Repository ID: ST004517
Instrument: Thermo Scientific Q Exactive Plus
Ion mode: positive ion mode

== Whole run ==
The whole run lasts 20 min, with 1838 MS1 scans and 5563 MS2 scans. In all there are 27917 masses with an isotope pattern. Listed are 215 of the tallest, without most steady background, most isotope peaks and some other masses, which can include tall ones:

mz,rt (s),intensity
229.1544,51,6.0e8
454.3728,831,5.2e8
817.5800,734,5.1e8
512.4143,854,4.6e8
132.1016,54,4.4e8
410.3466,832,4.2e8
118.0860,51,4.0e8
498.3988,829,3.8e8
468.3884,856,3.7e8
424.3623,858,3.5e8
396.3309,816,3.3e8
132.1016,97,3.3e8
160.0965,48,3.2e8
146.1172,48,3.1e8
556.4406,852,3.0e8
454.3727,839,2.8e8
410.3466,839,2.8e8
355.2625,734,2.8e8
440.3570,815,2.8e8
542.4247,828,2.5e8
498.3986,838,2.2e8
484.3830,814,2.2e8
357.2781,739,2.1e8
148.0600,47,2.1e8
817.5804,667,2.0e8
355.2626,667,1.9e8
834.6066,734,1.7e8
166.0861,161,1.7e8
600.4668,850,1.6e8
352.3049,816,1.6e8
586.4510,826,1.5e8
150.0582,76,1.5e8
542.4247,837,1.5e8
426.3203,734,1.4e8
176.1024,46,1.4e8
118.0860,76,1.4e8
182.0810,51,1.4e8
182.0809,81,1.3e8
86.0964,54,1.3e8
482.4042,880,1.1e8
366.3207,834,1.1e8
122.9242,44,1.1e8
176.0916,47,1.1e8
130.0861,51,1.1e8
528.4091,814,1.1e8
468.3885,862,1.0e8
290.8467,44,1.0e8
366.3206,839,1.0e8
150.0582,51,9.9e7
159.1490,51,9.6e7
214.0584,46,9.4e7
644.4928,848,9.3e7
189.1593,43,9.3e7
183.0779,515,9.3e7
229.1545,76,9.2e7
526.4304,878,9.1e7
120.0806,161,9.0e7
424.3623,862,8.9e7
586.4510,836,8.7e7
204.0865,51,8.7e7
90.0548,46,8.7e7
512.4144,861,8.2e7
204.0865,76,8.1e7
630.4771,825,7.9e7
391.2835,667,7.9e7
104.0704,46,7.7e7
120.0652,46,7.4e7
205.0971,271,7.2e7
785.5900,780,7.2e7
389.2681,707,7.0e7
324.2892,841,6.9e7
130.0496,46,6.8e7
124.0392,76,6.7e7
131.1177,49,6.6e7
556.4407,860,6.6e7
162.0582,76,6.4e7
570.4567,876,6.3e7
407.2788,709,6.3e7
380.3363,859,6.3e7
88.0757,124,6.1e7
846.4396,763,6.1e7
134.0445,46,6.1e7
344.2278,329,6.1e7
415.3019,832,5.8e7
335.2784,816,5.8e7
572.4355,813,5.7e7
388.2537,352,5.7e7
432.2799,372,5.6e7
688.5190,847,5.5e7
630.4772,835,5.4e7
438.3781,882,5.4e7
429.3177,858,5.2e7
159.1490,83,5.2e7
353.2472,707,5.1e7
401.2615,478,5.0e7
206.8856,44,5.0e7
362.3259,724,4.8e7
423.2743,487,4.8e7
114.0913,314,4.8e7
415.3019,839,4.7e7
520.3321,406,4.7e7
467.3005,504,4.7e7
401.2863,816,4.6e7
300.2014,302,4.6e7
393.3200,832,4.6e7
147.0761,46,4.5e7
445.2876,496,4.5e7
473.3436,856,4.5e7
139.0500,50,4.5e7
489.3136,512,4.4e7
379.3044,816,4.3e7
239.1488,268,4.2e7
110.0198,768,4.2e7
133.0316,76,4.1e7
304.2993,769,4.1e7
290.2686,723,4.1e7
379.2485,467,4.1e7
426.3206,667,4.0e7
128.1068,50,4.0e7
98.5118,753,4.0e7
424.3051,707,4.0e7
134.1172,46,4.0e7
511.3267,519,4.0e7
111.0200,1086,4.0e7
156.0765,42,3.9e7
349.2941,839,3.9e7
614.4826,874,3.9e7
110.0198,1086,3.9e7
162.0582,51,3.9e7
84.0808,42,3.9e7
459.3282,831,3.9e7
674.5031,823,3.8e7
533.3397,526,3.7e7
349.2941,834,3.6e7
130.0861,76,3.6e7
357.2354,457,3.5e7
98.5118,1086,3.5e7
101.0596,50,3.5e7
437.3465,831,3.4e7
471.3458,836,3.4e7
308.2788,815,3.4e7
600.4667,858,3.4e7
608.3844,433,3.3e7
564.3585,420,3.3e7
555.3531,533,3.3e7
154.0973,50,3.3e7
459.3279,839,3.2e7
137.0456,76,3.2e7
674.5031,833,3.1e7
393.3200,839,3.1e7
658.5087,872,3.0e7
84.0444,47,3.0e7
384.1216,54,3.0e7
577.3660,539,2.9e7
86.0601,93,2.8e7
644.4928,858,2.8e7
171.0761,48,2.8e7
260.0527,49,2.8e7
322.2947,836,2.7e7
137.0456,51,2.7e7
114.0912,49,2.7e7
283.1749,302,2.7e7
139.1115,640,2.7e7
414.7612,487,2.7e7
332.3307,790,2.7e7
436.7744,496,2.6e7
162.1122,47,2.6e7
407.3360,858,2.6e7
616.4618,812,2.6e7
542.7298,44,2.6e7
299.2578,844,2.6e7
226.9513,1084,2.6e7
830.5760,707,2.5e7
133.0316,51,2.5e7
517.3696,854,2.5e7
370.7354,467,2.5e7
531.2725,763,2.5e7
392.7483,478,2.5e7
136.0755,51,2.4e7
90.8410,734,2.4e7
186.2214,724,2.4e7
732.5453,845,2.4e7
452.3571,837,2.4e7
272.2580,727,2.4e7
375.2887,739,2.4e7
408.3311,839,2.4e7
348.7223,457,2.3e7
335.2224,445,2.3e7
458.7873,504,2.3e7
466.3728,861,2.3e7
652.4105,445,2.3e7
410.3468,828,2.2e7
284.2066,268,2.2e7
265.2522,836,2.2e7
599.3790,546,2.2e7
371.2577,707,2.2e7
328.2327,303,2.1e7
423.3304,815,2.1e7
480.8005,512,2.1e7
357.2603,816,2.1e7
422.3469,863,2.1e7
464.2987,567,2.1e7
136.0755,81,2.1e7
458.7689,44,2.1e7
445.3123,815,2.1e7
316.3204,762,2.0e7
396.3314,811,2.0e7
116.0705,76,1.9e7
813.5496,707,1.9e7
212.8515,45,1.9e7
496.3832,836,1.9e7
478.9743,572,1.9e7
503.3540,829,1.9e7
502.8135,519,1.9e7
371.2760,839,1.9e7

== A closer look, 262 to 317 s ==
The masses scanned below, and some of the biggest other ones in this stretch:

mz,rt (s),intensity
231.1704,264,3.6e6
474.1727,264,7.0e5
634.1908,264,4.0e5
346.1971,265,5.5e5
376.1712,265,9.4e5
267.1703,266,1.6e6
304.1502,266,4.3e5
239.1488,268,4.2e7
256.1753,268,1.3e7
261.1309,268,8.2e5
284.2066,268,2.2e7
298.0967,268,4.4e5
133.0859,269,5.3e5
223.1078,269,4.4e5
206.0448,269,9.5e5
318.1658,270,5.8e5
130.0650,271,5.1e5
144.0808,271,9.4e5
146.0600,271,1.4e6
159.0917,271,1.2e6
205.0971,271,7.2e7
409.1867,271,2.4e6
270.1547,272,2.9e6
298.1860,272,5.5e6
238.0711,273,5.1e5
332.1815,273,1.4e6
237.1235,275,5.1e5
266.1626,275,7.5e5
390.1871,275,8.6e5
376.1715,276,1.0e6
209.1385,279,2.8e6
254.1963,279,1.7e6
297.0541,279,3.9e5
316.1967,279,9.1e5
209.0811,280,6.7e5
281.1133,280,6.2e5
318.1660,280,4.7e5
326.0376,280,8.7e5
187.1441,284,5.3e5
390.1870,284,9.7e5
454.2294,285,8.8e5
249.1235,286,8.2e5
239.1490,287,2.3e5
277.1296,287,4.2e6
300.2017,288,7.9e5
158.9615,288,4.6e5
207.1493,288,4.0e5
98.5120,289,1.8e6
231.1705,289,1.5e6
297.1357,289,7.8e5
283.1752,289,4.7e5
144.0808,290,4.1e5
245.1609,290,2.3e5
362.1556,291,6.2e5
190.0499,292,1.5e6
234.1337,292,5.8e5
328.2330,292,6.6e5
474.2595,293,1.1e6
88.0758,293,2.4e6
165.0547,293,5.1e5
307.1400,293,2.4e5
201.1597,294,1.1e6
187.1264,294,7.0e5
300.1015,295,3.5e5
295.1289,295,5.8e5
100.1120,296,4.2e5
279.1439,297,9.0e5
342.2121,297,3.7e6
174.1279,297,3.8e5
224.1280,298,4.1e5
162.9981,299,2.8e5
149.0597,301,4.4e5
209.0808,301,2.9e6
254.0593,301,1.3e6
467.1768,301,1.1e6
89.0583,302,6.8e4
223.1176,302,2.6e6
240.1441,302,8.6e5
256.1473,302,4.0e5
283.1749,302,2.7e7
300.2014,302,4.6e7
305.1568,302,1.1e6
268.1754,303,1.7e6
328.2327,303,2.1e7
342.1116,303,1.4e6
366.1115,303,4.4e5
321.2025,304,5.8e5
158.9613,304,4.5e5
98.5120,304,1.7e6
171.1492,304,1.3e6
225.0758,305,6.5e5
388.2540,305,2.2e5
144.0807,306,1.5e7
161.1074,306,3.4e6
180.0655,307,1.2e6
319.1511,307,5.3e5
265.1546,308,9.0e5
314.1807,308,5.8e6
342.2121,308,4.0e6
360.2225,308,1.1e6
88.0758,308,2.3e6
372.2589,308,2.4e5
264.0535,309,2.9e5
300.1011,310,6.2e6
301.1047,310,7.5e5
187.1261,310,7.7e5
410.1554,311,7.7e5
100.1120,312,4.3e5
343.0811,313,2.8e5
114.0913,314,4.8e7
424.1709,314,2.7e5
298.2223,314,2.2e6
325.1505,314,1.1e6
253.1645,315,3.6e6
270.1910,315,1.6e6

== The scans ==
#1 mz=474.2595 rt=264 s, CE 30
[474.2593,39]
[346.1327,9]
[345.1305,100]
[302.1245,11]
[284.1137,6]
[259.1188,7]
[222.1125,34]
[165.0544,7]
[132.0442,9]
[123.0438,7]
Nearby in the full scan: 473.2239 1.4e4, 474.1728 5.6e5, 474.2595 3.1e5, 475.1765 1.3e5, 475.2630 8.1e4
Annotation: Tentatively Di-dihydrocaffeoyl spermidine, O=C(CCc1ccc(O)c(O)c1)NCCCCNCCCNC(=O)CCc1ccc(O)c(O)c1 (C25H35N3O6, [M+H]+). Likely class: Phenols. The spectrum may be mixed.
Structure candidates for C25H35N3O6 [M+H]+, most likely first:
- 0.67 Di-dihydrocaffeoyl spermidine, O=C(CCc1ccc(O)c(O)c1)NCCCCNCCCNC(=O)CCc1ccc(O)c(O)c1
- 0.04 NCCCNCCCCN(C(=O)CCc1ccc(O)c(O)c1)C(=O)CCc1ccc(O)c(O)c1
- 0.04 NCCCN(CCCCNC(=O)CCc1ccc(O)c(O)c1)C(=O)CCc1ccc(O)c(O)c1
- 0.04 NCCCCN(CCCNC(=O)CCc1ccc(O)c(O)c1)C(=O)CCc1ccc(O)c(O)c1
- 0.21 not listed
Assigned peaks:
- 123.0438 = C7H7O2+
- 132.0442 = C8H6NO+
- 165.0544 = C9H9O3+
- 222.1125 = C12H16NO3+
- 284.1137 = C13H18NO6+ loss of C12H18N2
- 302.1245 = C16H18N2O4+•
- 345.1305 = C17H19N3O5+•
- 474.2593 = precursor

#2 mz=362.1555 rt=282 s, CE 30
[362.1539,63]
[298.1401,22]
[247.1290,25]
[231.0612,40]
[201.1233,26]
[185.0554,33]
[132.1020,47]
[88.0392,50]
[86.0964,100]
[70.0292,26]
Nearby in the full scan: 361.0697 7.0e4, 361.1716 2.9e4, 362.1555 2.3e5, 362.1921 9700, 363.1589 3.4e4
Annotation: C14H24N3O8+; most likely C14H23N3O8 as [M+H]+. No structure assigned.
Structure candidates for C14H23N3O8 [M+H]+, most likely first:
- 0.12 Asp-Asp-Ile, CCC(C)C(NC(=O)C(CC(=O)O)NC(=O)C(N)CC(=O)O)C(=O)O
- 0.11 Asp-Asp-Leu, CC(C)CC(NC(=O)C(CC(=O)O)NC(=O)C(N)CC(=O)O)C(=O)O
- 0.77 not listed
Assigned peaks:
- 70.0292 = C3H4NO+
- 86.0964 = C5H12N+
- 88.0392 = C3H6NO2+
- 132.1020 = C6H14NO2+
- 185.0554 = C7H9N2O4+ loss of C7H15NO4
- 201.1233 = C9H17N2O3+ loss of C5H7NO5
- 231.0612 = C8H11N2O6+ loss of C6H13NO2
- 247.1290 = C10H19N2O5+ loss of C4H5NO3
- 298.1401 = C13H20N3O5+ loss of CH2O2 + H2O
- 362.1539 = precursor

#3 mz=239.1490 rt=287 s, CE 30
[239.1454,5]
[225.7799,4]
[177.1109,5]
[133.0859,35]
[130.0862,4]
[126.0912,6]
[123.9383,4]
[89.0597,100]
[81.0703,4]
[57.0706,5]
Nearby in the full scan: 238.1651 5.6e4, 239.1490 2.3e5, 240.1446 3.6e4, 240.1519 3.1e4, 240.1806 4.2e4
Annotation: [M+H]+ of C10H22O6, probably pentaethylene glycol, OCCOCCOCCOCCOCCO. Likely class: Organooxygen compounds.
Structure candidates for C10H22O6 [M+H]+, most likely first:
- 0.89 pentaethylene glycol, OCCOCCOCCOCCOCCO
- 0.11 not listed
Assigned peaks:
- 57.0706 = C4H9+ loss of C6H14O6
- 81.0703 = C6H9+
- 89.0597 = C4H9O2+ loss of C6H14O4
- 133.0859 = C6H13O3+ loss of C4H10O3

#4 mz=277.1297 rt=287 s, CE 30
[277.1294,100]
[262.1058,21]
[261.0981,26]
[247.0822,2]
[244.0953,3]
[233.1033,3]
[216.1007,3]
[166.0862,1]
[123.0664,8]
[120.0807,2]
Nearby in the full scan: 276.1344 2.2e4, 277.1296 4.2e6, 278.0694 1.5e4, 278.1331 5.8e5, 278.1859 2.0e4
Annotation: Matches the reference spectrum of 3-Desmethyltrimethoprim. Formula C13H16N4O3, ion [M+H]+, structure COc1cc(Cc2cnc(N)nc2N)cc(O)c1OC. Ambiguous: 4-Desmethyltrimethoprim (COc1cc(Cc2cnc(N)nc2N)cc(OC)c1O) fits too.
Assigned peaks:
- 123.0664 = C5H7N4+ loss of C8H10O3
- 216.1007 = C11H12N4O+•
- 233.1033 = C11H13N4O2+ loss of C2H4O
- 244.0953 = C12H12N4O2+•
- 247.0822 = C11H11N4O3+ loss of C2H6
- 261.0981 = C12H13N4O3+ loss of CH4
- 262.1058 = C12H14N4O3+•
- 277.1294 = precursor

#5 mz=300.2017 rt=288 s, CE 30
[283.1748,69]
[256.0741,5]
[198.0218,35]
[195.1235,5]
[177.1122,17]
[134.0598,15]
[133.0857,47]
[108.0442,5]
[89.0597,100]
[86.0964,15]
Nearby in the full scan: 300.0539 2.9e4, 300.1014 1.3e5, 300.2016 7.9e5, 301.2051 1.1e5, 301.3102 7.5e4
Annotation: Best structure, with high confidence: Hexaethylene glycol, OCCOCCOCCOCCOCCOCCO (C12H26O7, [M+NH4]+). Likely class: Organooxygen compounds.
Structure candidates for C12H26O7 [M+NH4]+, most likely first:
- 0.94 Hexaethylene glycol, OCCOCCOCCOCCOCCOCCO
- 0.06 not listed
Assigned peaks:
- 89.0597 = C4H9O2+
- 133.0857 = C6H13O3+
- 195.1235 = C8H19O5+ loss of C4H11NO2
- 283.1748 = C12H27O7+ loss of NH3

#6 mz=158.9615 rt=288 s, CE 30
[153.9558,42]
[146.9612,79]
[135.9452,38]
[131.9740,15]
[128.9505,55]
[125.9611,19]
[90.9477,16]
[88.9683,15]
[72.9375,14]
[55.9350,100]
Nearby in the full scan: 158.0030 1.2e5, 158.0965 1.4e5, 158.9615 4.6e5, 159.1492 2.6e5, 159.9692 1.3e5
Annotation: Likely salt cluster ion.

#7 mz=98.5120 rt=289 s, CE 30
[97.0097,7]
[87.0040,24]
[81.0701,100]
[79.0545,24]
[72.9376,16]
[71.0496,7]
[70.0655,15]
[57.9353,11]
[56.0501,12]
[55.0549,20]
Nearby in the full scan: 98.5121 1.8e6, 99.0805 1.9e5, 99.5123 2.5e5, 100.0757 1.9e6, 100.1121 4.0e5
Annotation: Unassigned.

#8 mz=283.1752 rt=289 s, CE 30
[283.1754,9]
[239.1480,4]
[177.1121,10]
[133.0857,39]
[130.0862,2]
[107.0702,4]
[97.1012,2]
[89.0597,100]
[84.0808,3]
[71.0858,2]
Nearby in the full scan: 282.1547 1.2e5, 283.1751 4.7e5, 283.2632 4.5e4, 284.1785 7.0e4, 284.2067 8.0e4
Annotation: Putatively Hexaethylene glycol (C12H26O7, [M+H]+): OCCOCCOCCOCCOCCOCCO. Class: Organic oxygen compounds / Organooxygen compounds.
Assigned peaks:
- 89.0597 = C4H9O2+ loss of C8H18O5
- 133.0857 = C6H13O3+ loss of C6H14O4
- 177.1121 = C8H17O4+ loss of C4H10O3
- 239.1480 = C10H23O6+ loss of C2H4O
- 283.1754 = precursor

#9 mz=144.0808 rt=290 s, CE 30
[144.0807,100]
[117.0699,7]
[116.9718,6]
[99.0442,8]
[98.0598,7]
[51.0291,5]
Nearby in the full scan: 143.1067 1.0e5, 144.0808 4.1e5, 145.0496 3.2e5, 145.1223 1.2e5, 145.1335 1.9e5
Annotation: Tentative composition C10H10N+. This scan alone may not settle the call.

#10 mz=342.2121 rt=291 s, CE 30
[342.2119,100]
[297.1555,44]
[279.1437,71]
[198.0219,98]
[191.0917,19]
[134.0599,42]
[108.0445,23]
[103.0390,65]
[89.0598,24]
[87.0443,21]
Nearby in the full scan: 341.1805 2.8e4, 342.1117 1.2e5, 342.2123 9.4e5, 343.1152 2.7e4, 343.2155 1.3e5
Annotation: Composition C14H32NO8+; not identified further.
Assigned peaks:
- 87.0443 = C4H7O2+
- 89.0598 = C4H9O2+
- 103.0390 = C4H7O3+
- 279.1437 = C12H23O7+
- 297.1555 = C12H25O8+ loss of C2H7N
- 342.2119 = precursor

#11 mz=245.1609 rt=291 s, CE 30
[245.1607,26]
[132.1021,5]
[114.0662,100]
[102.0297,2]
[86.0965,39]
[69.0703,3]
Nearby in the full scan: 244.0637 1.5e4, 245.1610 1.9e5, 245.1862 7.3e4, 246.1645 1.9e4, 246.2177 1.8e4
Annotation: C10H21N4O3+; most likely C10H20N4O3 as [M+H]+. No structure assigned. Likely class: Carboxylic acids and derivatives.
Structure candidates for C10H20N4O3 [M+H]+, most likely first:
- 0.11 CCC(C)C(NC(=O)CN(C)C(=N)N)C(=O)O
- 0.10 CC(C)CC(NC(=O)CN(C)C(=N)N)C(=O)O
- 0.79 not listed
Assigned peaks:
- 86.0965 = C5H12N+ loss of C5H9N3O3
- 114.0662 = C4H8N3O+ loss of C6H13NO2
- 132.1021 = C6H14NO2+ loss of C4H7N3O
- 245.1607 = precursor

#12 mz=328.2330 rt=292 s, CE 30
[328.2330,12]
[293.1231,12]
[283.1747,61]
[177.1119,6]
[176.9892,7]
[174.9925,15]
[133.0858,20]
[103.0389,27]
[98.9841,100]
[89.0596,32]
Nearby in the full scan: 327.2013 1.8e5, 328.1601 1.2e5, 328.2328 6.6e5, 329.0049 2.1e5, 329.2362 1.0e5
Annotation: Tentative composition C14H34NO7+. Likely class: Organooxygen compounds. This scan alone may not settle the call.
Assigned peaks:
- 89.0596 = C4H9O2+
- 103.0389 = C4H7O3+
- 133.0858 = C6H13O3+
- 177.1119 = C8H17O4+
- 283.1747 = C12H27O7+ loss of C2H7N
- 328.2330 = precursor

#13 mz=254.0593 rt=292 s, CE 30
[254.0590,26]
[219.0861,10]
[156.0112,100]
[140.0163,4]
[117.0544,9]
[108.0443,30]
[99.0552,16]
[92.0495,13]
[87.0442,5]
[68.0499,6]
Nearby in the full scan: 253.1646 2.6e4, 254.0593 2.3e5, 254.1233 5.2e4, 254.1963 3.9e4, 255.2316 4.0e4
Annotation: C10H12N3O3S+; most likely C10H11N3O3S as [M+H]+. No structure assigned. Likely class: Benzene and substituted derivatives.
Assigned peaks:
- 68.0499 = C4H6N+ loss of C6H6N2O3S
- 87.0442 = C4H7O2+ loss of C6H5N3OS
- 92.0495 = C6H6N+ loss of C4H6N2O3S
- 99.0552 = C4H7N2O+ loss of C6H5NO2S
- 108.0443 = C6H6NO+ loss of C4H6N2O2S
- 117.0544 = C5H9O3+ loss of C5H3N3S
- 140.0163 = C6H6NOS+ loss of C4H6N2O2
- 156.0112 = C6H6NO2S+ loss of C4H6N2O
- 254.0590 = precursor

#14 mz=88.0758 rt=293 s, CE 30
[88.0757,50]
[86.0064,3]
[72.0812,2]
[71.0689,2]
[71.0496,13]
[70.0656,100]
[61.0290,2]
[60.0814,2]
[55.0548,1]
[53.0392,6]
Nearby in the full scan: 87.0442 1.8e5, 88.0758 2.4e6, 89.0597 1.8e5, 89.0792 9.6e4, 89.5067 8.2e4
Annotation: C4H10NO+; most likely C4H9NO as [M+H]+. No structure assigned.
Structure candidates for C4H9NO [M+H]+, most likely first:
- 0.13 3-iminobutan-2-ol, CC(=N)C(C)O
- 0.08 4-iminobutan-2-ol, CC(O)CC=N
- 0.05 4-iminobutan-1-ol, N=CCCCO
- 0.74 not listed
Assigned peaks:
- 53.0392 = C4H5+ loss of H2O + NH3
- 70.0656 = C4H8N+ loss of H2O
- 71.0496 = C4H7O+ loss of NH3
- 88.0757 = precursor

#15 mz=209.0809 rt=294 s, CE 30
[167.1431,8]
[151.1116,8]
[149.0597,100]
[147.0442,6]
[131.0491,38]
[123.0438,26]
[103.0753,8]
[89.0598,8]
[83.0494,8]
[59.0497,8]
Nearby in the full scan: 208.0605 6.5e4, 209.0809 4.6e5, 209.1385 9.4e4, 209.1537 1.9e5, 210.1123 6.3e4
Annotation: Composition C11H13O4+; not identified further. Possibly formed in the source.
Assigned peaks:
- 59.0497 = C3H7O+ loss of C8H6O3
- 83.0494 = C5H7O+ loss of C6H6O3
- 89.0598 = C4H9O2+ loss of C7H4O2
- 123.0438 = C7H7O2+ loss of C4H6O2
- 131.0491 = C9H7O+ loss of C2H6O3
- 147.0442 = C9H7O2+ loss of C2H6O2
- 149.0597 = C9H9O2+ loss of C2H4O2

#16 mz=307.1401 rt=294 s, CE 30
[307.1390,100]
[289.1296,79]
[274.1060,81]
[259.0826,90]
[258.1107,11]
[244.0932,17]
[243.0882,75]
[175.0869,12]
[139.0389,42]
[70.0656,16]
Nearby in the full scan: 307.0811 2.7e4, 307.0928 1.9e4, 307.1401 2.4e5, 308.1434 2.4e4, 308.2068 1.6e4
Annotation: C14H19N4O4+; most likely C14H18N4O4 as [M+H]+. No structure assigned. Likely class: Phenol ethers.
Structure candidates for C14H18N4O4 [M+H]+, most likely first:
- 0.36 Trimethoprim impurity c, COc1cc(C(O)c2cnc(N)nc2N)cc(OC)c1OC
- 0.04 COc1cc(Cc2cnc(=N)n(O)c2N)cc(OC)c1OC
- 0.60 not listed
Assigned peaks:
- 70.0656 = C4H8N+
- 139.0389 = C7H7O3+ loss of C7H12N4O
- 175.0869 = C10H11N2O+ loss of C4H8N2O3
- 243.0882 = C12H11N4O2+
- 258.1107 = C13H14N4O2+•
- 259.0826 = C12H11N4O3+
- 274.1060 = C13H14N4O3+•
- 289.1296 = C14H17N4O3+ loss of H2O
- 307.1390 = precursor

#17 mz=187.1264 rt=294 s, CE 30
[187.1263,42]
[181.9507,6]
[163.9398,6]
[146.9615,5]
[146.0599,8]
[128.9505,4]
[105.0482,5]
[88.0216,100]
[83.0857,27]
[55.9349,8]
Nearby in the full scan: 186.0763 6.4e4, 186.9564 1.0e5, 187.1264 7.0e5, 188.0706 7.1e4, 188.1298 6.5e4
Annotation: Tentatively 3-cyclohexyl-1,1-dimethylthiourea, CN(C)C(=S)NC1CCCCC1 or a related isomer (C9H18N2S, [M+H]+).
Structure candidates for C9H18N2S [M+H]+, most likely first:
- 0.46 3-cyclohexyl-1,1-dimethylthiourea, CN(C)C(=S)NC1CCCCC1
- 0.54 not listed
Assigned peaks:
- 83.0857 = C6H11+ loss of C3H8N2S
- 88.0216 = C3H6NS+ loss of C6H13N
- 105.0482 = C3H9N2S+ loss of C6H10
- 187.1263 = precursor

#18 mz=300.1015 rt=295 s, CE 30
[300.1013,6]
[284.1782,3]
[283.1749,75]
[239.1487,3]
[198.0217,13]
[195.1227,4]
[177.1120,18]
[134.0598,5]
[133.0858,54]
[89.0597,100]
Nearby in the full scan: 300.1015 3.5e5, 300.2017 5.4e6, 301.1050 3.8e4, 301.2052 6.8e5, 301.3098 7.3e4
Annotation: By mass alone: 133.0858 C6H13O3+, 89.0597 C4H9O2+. Possible markers: 133.0858 (polyethylene glycol unit), 89.0597 (polyethylene glycol unit). The spectrum may be mixed.

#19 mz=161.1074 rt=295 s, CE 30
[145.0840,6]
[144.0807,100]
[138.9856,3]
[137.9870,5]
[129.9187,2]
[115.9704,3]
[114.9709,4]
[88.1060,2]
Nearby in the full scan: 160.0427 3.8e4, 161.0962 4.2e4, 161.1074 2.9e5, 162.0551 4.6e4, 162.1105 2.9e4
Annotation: C10H13N2+; most likely C10H12N2 as [M+H]+. No structure assigned. Likely class: Indoles and derivatives.
Structure candidates for C10H12N2 [M+H]+, most likely first:
- 0.33 Tryptamine, NCCc1c[nH]c2ccccc12
- 0.67 not listed
Assigned peaks:
- 144.0807 = C10H10N+ loss of NH3

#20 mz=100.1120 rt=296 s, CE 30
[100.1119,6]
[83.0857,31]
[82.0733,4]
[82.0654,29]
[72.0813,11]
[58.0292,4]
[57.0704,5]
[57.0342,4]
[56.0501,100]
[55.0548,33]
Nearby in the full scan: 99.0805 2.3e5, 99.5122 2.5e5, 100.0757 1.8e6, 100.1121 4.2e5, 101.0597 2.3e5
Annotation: C6H14N+; most likely C6H13N as [M+H]+. No structure assigned.
Structure candidates for C6H13N [M+H]+, most likely first:
- 0.44 Cyclohexylamine, NC1CCCCC1
- 0.56 not listed
Assigned peaks:
- 55.0548 = C4H7+ loss of C2H7N
- 56.0501 = C3H6N+ loss of C3H8
- 57.0704 = C4H9+ loss of C2H5N
- 72.0813 = C4H10N+ loss of C2H4
- 83.0857 = C6H11+ loss of NH3
- 100.1119 = precursor

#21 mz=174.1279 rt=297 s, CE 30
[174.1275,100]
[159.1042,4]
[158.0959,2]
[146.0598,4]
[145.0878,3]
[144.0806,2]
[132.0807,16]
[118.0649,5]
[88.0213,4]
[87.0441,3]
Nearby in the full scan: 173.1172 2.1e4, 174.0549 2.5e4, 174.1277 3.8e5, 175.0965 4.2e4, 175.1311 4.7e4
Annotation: Tentatively 2,2,4-Trimethyl-1,2-dihydroquinoline, CC1=CC(C)(C)Nc2ccccc21 (C12H15N, [M+H]+). Likely class: Quinolines and derivatives.
Structure candidates for C12H15N [M+H]+, most likely first:
- 0.65 2,2,4-Trimethyl-1,2-dihydroquinoline, CC1=CC(C)(C)Nc2ccccc21
- 0.35 not listed
Assigned peaks:
- 118.0649 = C8H8N+ loss of C4H8
- 132.0807 = C9H10N+ loss of C3H6
- 144.0806 = C10H10N+ loss of C2H6
- 145.0878 = C10H11N+•
- 158.0959 = C11H12N+ loss of CH4
- 159.1042 = C11H13N+•
- 174.1275 = precursor

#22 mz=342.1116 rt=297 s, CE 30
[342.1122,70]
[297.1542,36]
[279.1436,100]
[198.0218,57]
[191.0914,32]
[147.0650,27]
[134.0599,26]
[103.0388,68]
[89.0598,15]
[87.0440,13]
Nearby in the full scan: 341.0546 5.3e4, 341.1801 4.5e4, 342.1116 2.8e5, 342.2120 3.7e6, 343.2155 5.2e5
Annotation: Tentative composition C14H20N3O5S+. The spectrum may be mixed.
Assigned peaks:
- 87.0440 = C4H7O2+
- 89.0598 = C4H9O2+
- 103.0388 = C4H7O3+
- 134.0599 = C8H8NO+
- 147.0650 = C6H11O4+ loss of C8H9N3OS
- 191.0914 = C8H15O5+ loss of C6H5N3S
- 198.0218 = C8H8NO3S+ loss of C6H12N2O2
- 342.1122 = precursor

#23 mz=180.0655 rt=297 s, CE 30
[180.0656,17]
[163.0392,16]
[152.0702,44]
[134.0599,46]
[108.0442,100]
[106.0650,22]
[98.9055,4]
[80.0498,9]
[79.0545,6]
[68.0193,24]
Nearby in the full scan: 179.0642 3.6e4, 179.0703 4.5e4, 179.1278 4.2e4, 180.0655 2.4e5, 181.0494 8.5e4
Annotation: Composition C9H10NO3+; not identified further.
Structure candidates, most likely first:
- 0.17 2-[2-formyl-5-(hydroxymethyl)pyrrol-1-yl]propanoic acid, CC(C(=O)O)n1c(C=O)ccc1CO as [M+H-H2O]+ (in silico)
- 0.04 CC1C(=O)OCc2ccc(C=O)n21 as [M+H]+
- 0.79 not listed
Assigned peaks:
- 79.0545 = C6H7+ loss of C3H3NO3
- 80.0498 = C5H6N+ loss of C4H4O3
- 106.0650 = C7H8N+ loss of C2H2O3
- 108.0442 = C6H6NO+ loss of C3H4O2
- 134.0599 = C8H8NO+ loss of CH2O2
- 152.0702 = C8H10NO2+ loss of CO
- 163.0392 = C9H7O3+ loss of NH3
- 180.0656 = precursor

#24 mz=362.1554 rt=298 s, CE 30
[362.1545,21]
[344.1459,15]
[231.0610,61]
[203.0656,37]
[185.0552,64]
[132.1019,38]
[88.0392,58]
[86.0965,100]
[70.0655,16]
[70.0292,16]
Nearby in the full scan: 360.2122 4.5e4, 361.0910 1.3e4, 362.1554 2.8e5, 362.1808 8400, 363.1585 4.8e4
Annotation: C14H24N3O8+; most likely C14H23N3O8 as [M+H]+. No structure assigned. Likely class: Polypeptides.
Structure candidates for C14H23N3O8 [M+H]+, most likely first:
- 0.07 Asp-Asp-Leu, CC(C)CC(NC(=O)C(CC(=O)O)NC(=O)C(N)CC(=O)O)C(=O)O
- 0.07 Asp-Asp-Ile, CCC(C)C(NC(=O)C(CC(=O)O)NC(=O)C(N)CC(=O)O)C(=O)O
- 0.86 not listed
Assigned peaks:
- 70.0292 = C3H4NO+
- 70.0655 = C4H8N+
- 86.0965 = C5H12N+
- 88.0392 = C3H6NO2+
- 132.1019 = C6H14NO2+
- 185.0552 = C7H9N2O4+ loss of C7H15NO4
- 203.0656 = C7H11N2O5+ loss of C7H13NO3
- 231.0610 = C8H11N2O6+ loss of C6H13NO2
- 344.1459 = C14H22N3O7+ loss of H2O
- 362.1545 = precursor

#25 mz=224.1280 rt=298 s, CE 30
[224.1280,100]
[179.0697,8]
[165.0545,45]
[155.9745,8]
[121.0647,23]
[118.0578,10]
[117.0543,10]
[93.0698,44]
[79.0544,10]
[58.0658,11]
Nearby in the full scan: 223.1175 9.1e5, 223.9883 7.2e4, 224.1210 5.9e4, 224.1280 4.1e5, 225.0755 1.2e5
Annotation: Composition C12H18NO3+; not identified further.
Assigned peaks:
- 58.0658 = C3H8N+ loss of C9H10O3
- 79.0544 = C6H7+ loss of C6H11NO3
- 93.0698 = C7H9+ loss of C5H9NO3
- 117.0543 = C5H9O3+ loss of C7H9N
- 121.0647 = C8H9O+ loss of C4H9NO2
- 165.0545 = C9H9O3+ loss of C3H9N
- 179.0697 = C10H11O3+ loss of C2H7N
- 224.1280 = precursor

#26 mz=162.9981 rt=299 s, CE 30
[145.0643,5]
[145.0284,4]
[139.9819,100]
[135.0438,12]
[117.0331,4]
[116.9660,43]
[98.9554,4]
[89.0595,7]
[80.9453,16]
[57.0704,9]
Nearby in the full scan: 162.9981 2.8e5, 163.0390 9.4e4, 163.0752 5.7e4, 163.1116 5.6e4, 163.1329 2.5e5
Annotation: Likely inorganic or metal-containing ion. The spectrum may be mixed.

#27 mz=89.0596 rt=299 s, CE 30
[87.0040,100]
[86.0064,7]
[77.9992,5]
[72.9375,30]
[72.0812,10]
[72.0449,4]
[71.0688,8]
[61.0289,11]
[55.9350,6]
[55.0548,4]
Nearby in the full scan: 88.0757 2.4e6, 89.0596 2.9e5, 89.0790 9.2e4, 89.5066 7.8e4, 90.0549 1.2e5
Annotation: Composition C4H9O2+; not identified further. This scan alone may not settle the call. Some main peaks are unassigned, so the spectrum may be mixed. The spectrum may be mixed.

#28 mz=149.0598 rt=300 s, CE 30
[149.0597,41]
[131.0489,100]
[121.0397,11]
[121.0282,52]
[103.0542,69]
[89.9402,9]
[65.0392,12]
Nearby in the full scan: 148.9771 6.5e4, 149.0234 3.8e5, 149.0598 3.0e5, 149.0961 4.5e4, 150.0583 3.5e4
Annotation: C9H9O2+; most likely C9H8O2 as [M+H]+. No structure assigned. The spectrum may be mixed.
Assigned peaks:
- 65.0392 = C5H5+ loss of C4H4O2
- 103.0542 = C8H7+ loss of CH2O2
- 121.0282 = C7H5O2+ loss of C2H4
- 131.0489 = C9H7O+ loss of H2O
- 149.0597 = precursor

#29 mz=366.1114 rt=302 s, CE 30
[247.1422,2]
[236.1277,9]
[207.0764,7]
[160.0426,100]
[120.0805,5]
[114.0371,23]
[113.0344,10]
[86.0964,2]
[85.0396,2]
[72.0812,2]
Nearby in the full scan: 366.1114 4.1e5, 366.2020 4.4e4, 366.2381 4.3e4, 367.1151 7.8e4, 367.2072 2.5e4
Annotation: C16H20N3O5S+; most likely C16H19N3O5S as [M+H]+. No structure assigned. Likely class: Peptidomimetics.
Structure candidates for C16H19N3O5S [M+H]+, most likely first:
- 0.18 amoxicillin diketopiperazine, CC1(C)SC(C2NC(=O)C(c3ccc(O)cc3)NC2=O)NC1C(=O)O
- 0.82 not listed
Assigned peaks:
- 113.0344 = C4H5N2O2+
- 114.0371 = C5H8NS+
- 120.0805 = C8H10N+
- 160.0426 = C6H10NO2S+
- 207.0764 = C10H11N2O3+ loss of C6H9NO2S
- 236.1277 = C13H18NO3+ loss of C3H2N2O2S

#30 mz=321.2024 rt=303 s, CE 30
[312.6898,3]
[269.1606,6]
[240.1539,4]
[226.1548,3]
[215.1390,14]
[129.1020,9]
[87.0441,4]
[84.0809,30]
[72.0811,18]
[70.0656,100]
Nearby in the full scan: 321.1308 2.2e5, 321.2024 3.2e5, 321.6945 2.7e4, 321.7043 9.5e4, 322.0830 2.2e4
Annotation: Candidate ion formulas, none certain: C14H29N2O6+ 0.11; C15H33N2OS2+ 0.10; C15H25N6O2+ 0.09. By mass alone: 129.1020 C6H13N2O+, 84.0809 C5H10N+, 72.0811 C4H10N+, 70.0656 C4H8N+. Possible markers: 84.0809 (lysine or pipecolate immonium), 70.0656 (proline immonium). The spectrum may be mixed.

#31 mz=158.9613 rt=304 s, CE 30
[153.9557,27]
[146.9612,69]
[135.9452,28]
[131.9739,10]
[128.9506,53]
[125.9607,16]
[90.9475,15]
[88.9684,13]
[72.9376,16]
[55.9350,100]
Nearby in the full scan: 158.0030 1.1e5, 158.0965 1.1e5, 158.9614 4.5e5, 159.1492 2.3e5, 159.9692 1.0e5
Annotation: Likely salt cluster ion.

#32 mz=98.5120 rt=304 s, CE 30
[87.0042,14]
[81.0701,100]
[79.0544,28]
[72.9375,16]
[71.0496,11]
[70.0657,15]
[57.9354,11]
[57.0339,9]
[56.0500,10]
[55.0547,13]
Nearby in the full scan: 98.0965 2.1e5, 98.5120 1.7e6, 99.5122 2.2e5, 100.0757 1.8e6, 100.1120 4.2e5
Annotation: No annotation.

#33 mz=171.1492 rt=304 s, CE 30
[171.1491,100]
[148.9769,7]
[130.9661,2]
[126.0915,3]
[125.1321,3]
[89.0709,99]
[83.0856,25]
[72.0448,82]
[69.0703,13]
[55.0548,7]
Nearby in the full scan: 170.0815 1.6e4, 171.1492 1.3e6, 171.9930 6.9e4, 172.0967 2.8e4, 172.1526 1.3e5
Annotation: C9H19N2O+; most likely C9H18N2O as [M+H]+. No structure assigned.
Structure candidates for C9H18N2O [M+H]+, most likely first:
- 0.28 3-Cyclohexyl-1,1-dimethylurea, CN(C)C(=O)NC1CCCCC1
- 0.72 not listed
Assigned peaks:
- 55.0548 = C4H7+ loss of C5H12N2O
- 69.0703 = C5H9+ loss of C4H10N2O
- 72.0448 = C3H6NO+ loss of C6H13N
- 83.0856 = C6H11+ loss of C3H8N2O
- 89.0709 = C3H9N2O+ loss of C6H10
- 171.1491 = precursor

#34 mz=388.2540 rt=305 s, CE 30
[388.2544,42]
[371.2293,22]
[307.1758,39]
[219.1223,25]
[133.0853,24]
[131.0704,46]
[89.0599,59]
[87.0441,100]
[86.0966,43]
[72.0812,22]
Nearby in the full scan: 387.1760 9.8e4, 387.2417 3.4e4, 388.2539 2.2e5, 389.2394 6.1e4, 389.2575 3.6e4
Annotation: Tentative composition C16H38NO9+.
Assigned peaks:
- 87.0441 = C4H7O2+
- 89.0599 = C4H9O2+
- 131.0704 = C6H11O3+
- 133.0853 = C6H13O3+
- 307.1758 = C14H27O7+
- 388.2544 = precursor

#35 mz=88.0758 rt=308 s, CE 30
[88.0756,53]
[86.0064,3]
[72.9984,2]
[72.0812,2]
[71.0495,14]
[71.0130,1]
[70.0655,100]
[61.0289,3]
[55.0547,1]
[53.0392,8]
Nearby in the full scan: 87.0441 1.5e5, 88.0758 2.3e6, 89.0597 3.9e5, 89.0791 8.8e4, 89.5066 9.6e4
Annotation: Composition C4H10NO+; not identified further. Possibly formed in the source.
Assigned peaks:
- 53.0392 = C4H5+ loss of H2O + NH3
- 70.0655 = C4H8N+ loss of H2O
- 71.0495 = C4H7O+ loss of NH3
- 88.0756 = precursor

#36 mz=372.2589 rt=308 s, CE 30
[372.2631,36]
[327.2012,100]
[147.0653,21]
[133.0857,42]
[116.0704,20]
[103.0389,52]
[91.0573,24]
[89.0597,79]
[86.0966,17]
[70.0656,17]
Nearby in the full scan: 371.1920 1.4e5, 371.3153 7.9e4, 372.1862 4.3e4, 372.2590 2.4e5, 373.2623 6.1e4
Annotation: Tentative composition C16H38NO8+.
Assigned peaks:
- 89.0597 = C4H9O2+
- 103.0389 = C4H7O3+
- 133.0857 = C6H13O3+
- 147.0653 = C6H11O4+
- 327.2012 = C14H31O8+ loss of C2H7N
- 372.2631 = precursor

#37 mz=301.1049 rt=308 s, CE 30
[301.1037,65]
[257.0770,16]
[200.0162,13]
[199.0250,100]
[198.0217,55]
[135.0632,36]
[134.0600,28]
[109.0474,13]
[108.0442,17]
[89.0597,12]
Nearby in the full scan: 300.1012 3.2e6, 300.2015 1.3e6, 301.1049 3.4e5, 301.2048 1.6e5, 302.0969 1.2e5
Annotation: C12H18N3O4S+; most likely C12H17N3O4S as [M+H]+. No structure assigned. Likely class: Benzene and substituted derivatives. The selected precursor is its M+1 isotope peak.

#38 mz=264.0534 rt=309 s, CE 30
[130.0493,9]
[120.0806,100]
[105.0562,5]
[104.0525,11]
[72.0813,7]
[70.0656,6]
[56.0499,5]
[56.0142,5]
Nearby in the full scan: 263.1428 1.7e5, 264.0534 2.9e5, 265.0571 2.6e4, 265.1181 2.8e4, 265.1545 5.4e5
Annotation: Best formula C9H13NO6S as [M+H]+; not identified further.
Assigned peaks:
- 56.0499 = C3H6N+
- 70.0656 = C4H8N+ loss of C5H6O6S
- 72.0813 = C4H10N+ loss of C5H4O6S
- 104.0525 = C4H10NS+ loss of C5H4O6
- 120.0806 = C8H10N+ loss of CH4O6S
- 130.0493 = C5H8NO3+ loss of C4H6O3S

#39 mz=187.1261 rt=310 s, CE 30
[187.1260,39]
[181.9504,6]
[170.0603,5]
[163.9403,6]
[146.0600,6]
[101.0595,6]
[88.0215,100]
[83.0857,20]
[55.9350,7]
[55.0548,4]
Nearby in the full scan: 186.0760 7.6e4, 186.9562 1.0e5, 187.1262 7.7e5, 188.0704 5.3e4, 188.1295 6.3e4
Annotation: Tentatively 3-cyclohexyl-1,1-dimethylthiourea, CN(C)C(=S)NC1CCCCC1 or a related isomer (C9H18N2S, [M+H]+).
Structure candidates for C9H18N2S [M+H]+, most likely first:
- 0.46 3-cyclohexyl-1,1-dimethylthiourea, CN(C)C(=S)NC1CCCCC1
- 0.54 not listed
Assigned peaks:
- 55.0548 = C4H7+ loss of C5H12N2S
- 83.0857 = C6H11+ loss of C3H8N2S
- 88.0215 = C3H6NS+ loss of C6H13N
- 187.1260 = precursor

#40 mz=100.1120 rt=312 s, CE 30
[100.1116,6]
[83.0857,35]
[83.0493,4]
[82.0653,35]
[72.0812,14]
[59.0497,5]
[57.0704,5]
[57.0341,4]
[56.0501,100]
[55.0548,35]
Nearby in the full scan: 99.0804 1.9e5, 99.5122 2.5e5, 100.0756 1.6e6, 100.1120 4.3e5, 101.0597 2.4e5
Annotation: C6H14N+; most likely C6H13N as [M+H]+. No structure assigned.
Structure candidates for C6H13N [M+H]+, most likely first:
- 0.44 Cyclohexylamine, NC1CCCCC1
- 0.56 not listed
Assigned peaks:
- 55.0548 = C4H7+ loss of C2H7N
- 56.0501 = C3H6N+ loss of C3H8
- 57.0704 = C4H9+ loss of C2H5N
- 72.0812 = C4H10N+ loss of C2H4
- 83.0857 = C6H11+ loss of NH3
- 100.1116 = precursor

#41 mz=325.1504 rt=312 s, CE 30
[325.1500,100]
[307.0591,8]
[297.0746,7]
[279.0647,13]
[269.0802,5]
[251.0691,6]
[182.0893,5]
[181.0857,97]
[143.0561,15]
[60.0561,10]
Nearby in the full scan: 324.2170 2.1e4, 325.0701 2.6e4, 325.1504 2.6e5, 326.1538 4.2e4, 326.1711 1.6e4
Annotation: Tentative composition C14H21N4O5+.
Assigned peaks:
- 143.0561 = C4H7N4O2+ loss of C10H14O3
- 181.0857 = C10H13O3+ loss of C4H8N4O2
- 325.1500 = precursor

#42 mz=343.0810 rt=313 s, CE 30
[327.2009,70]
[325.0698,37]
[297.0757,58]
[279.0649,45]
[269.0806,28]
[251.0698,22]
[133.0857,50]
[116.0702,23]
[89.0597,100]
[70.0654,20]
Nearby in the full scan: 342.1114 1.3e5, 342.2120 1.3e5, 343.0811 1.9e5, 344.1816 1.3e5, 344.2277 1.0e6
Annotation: Mass differences fit H2O to 325.0698, CH2O2 to 297.0757, CH2O2 + H2O to 279.0649, C2H2O3 to 269.0806. By mass alone: 133.0857 C6H13O3+, 116.0702 C5H10NO2+, 89.0597 C4H9O2+, 70.0654 C4H8N+. Possible markers: 133.0857 (polyethylene glycol unit), 89.0597 (polyethylene glycol unit), 70.0654 (proline immonium).

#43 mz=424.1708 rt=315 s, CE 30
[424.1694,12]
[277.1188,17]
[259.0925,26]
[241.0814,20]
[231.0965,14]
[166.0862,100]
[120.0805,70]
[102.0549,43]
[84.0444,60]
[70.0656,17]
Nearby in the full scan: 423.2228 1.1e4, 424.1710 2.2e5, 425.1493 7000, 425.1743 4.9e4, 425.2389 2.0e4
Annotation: Tentatively Glu-Glu-Phe, NC(CCC(=O)O)C(=O)NC(CCC(=O)O)C(=O)NC(Cc1ccccc1)C(=O)O or a related isomer (C19H25N3O8, [M+H]+). Likely class: Polypeptides.
Assigned peaks:
- 70.0656 = C4H8N+
- 84.0444 = C4H6NO+
- 102.0549 = C4H8NO2+
- 120.0805 = C8H10N+
- 166.0862 = C9H12NO2+
- 231.0965 = C9H15N2O5+ loss of C10H11NO3
- 241.0814 = C10H13N2O5+ loss of C9H13NO3
- 259.0925 = C10H15N2O6+ loss of C9H11NO2
- 277.1188 = C14H17N2O4+ loss of C5H9NO4
- 424.1694 = precursor

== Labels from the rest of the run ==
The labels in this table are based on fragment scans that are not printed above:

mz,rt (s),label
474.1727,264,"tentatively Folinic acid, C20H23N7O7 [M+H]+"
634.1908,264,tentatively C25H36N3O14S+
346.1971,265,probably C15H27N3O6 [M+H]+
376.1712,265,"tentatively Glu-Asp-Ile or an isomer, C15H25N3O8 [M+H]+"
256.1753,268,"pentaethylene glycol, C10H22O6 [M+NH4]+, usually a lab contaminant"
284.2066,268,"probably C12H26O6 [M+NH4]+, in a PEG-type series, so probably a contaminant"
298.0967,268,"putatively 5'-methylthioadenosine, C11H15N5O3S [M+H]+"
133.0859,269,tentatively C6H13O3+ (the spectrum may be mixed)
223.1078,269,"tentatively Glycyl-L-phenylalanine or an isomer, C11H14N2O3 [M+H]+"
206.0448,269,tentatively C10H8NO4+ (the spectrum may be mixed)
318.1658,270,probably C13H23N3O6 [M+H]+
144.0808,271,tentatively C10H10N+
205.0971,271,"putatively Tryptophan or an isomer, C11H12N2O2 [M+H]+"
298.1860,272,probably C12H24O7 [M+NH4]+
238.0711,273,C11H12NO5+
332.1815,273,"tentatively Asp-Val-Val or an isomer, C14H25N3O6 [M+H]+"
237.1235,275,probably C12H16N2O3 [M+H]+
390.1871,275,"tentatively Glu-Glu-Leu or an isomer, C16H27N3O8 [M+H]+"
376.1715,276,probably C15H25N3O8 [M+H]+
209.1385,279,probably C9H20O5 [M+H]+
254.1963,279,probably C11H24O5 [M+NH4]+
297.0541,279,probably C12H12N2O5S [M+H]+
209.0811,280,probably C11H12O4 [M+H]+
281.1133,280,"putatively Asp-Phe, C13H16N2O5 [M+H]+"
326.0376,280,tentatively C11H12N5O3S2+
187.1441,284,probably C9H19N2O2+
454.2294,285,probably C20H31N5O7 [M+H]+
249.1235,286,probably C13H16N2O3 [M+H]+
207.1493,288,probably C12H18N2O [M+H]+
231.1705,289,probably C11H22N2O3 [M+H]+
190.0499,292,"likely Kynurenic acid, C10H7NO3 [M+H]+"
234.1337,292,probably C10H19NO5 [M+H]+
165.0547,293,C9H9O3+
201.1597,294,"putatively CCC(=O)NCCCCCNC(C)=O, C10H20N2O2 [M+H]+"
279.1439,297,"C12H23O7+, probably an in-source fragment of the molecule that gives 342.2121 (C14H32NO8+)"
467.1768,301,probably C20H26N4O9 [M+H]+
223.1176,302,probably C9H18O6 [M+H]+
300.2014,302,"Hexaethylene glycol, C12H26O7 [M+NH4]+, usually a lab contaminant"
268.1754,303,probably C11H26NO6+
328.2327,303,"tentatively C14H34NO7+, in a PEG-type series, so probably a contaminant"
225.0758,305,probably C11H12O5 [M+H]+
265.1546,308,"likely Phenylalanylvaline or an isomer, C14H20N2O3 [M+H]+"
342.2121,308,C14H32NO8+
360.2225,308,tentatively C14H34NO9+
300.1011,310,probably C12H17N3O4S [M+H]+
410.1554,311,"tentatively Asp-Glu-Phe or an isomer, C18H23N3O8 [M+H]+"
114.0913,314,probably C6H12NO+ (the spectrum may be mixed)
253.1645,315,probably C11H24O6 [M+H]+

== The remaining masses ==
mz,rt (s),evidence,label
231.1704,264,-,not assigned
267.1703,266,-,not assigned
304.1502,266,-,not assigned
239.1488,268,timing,"probably [M+H]+ of the molecule that gives 256.1753 (pentaethylene glycol), usually a lab contaminant"
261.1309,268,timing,"probably [M+Na]+ of the molecule that gives 256.1753 (pentaethylene glycol), usually a lab contaminant"
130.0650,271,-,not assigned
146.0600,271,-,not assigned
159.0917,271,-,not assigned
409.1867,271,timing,probably [2M+H]+ of the molecule that gives 205.0971 (putatively Tryptophan or an isomer)
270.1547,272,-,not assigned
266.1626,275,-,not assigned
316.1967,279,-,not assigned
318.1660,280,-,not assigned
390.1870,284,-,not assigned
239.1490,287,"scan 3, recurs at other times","likely pentaethylene glycol, C10H22O6 [M+H]+, usually a lab contaminant (perhaps background, or a peak's tail)"
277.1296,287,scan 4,"putatively 3-Desmethyltrimethoprim or an isomer, C13H16N4O3 [M+H]+"
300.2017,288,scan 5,"Hexaethylene glycol, C12H26O7 [M+NH4]+, usually a lab contaminant"
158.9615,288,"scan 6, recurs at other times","probably a salt cluster ion (perhaps background, or a peak's tail)"
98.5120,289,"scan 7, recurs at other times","not assigned (perhaps background, or a peak's tail)"
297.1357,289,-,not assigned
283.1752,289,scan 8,"putatively Hexaethylene glycol, C12H26O7 [M+H]+, usually a lab contaminant"
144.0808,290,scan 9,tentatively C10H10N+
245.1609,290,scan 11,probably C10H20N4O3 [M+H]+
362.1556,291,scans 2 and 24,probably C14H23N3O8 [M+H]+
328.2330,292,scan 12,tentatively C14H34NO7+
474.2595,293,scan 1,"tentatively Di-dihydrocaffeoyl spermidine, C25H35N3O6 [M+H]+ (the spectrum may be mixed)"
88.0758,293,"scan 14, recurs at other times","probably C4H9NO [M+H]+ (perhaps background, or a peak's tail)"
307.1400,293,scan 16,probably C14H18N4O4 [M+H]+
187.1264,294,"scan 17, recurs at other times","tentatively 3-cyclohexyl-1,1-dimethylthiourea or an isomer, C9H18N2S [M+H]+ (perhaps background, or a peak's tail)"
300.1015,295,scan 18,not assigned
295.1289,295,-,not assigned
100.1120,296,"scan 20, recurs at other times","probably C6H13N [M+H]+ (perhaps background, or a peak's tail)"
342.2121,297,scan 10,C14H32NO8+
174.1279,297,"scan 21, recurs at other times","tentatively 2,2,4-Trimethyl-1,2-dihydroquinoline, C12H15N [M+H]+, usually a lab contaminant (perhaps background, or a peak's tail)"
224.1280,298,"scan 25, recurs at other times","C12H18NO3+ (perhaps background, or a peak's tail)"
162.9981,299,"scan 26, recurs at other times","probably an inorganic or metal-containing ion (perhaps background, or a peak's tail)"
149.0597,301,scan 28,probably C9H8O2 [M+H]+ (the spectrum may be mixed)
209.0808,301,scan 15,C11H13O4+
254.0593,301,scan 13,probably C10H11N3O3S [M+H]+
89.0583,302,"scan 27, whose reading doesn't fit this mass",not assigned
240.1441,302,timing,probably [M+NH4]+ of the molecule that gives 223.1176 (C9H18O6)
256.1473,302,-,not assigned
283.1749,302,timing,"probably [M+H]+ of the molecule that gives 300.2014 (Hexaethylene glycol), usually a lab contaminant"
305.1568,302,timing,"probably [M+Na]+ of the molecule that gives 300.2014 (Hexaethylene glycol), usually a lab contaminant"
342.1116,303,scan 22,tentatively C14H20N3O5S+ (the spectrum may be mixed)
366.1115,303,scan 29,probably C16H19N3O5S [M+H]+
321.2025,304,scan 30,not assigned
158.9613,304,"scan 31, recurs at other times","probably a salt cluster ion (perhaps background, or a peak's tail)"
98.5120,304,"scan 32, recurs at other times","not assigned (perhaps background, or a peak's tail)"
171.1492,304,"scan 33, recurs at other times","probably C9H18N2O [M+H]+ (perhaps background, or a peak's tail)"
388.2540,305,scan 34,tentatively C16H38NO9+
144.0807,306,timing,probably [M+H-NH3]+ of the molecule that gives 161.1074 (C10H12N2)
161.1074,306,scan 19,probably C10H12N2 [M+H]+
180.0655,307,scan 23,C9H10NO3+
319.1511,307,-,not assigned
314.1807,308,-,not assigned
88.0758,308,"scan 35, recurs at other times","C4H10NO+ (perhaps background, or a peak's tail)"
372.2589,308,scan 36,tentatively C16H38NO8+
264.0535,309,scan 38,probably C9H13NO6S [M+H]+
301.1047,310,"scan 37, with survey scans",probably an isotope peak of 300.1011
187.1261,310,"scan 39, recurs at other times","tentatively 3-cyclohexyl-1,1-dimethylthiourea or an isomer, C9H18N2S [M+H]+ (perhaps background, or a peak's tail)"
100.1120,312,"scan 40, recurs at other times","probably C6H13N [M+H]+ (perhaps background, or a peak's tail)"
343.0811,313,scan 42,not assigned
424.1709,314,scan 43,"tentatively Glu-Glu-Phe or an isomer, C19H25N3O8 [M+H]+"
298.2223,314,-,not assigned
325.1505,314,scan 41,tentatively C14H21N4O5+
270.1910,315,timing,probably [M+NH4]+ of the molecule that gives 253.1645 (C11H24O6)

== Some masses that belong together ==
- At 268 s, 3 masses probably come from one molecule, pentaethylene glycol (C10H22O6), usually a lab contaminant: 256.1753 [M+NH4]+, 239.1488 [M+H]+ and 261.1309 [M+Na]+.
- At 271 s, 2 masses probably come from one molecule, putatively Tryptophan or an isomer (C11H12N2O2): 205.0971 [M+H]+ and 409.1867 [2M+H]+.
- At 302 s, 3 masses probably come from one molecule, Hexaethylene glycol (C12H26O7), usually a lab contaminant: 300.2014 [M+NH4]+, 283.1749 [M+H]+ and 305.1568 [M+Na]+.
- At 302 s, 2 masses probably come from one molecule, C9H18O6: 223.1176 [M+H]+ and 240.1441 [M+NH4]+.
- At 306 s, 2 masses probably come from one molecule, C10H12N2: 161.1074 [M+H]+ and 144.0807 [M+H-NH3]+.
- At 315 s, 2 masses probably come from one molecule, C11H24O6: 253.1645 [M+H]+ and 270.1910 [M+NH4]+.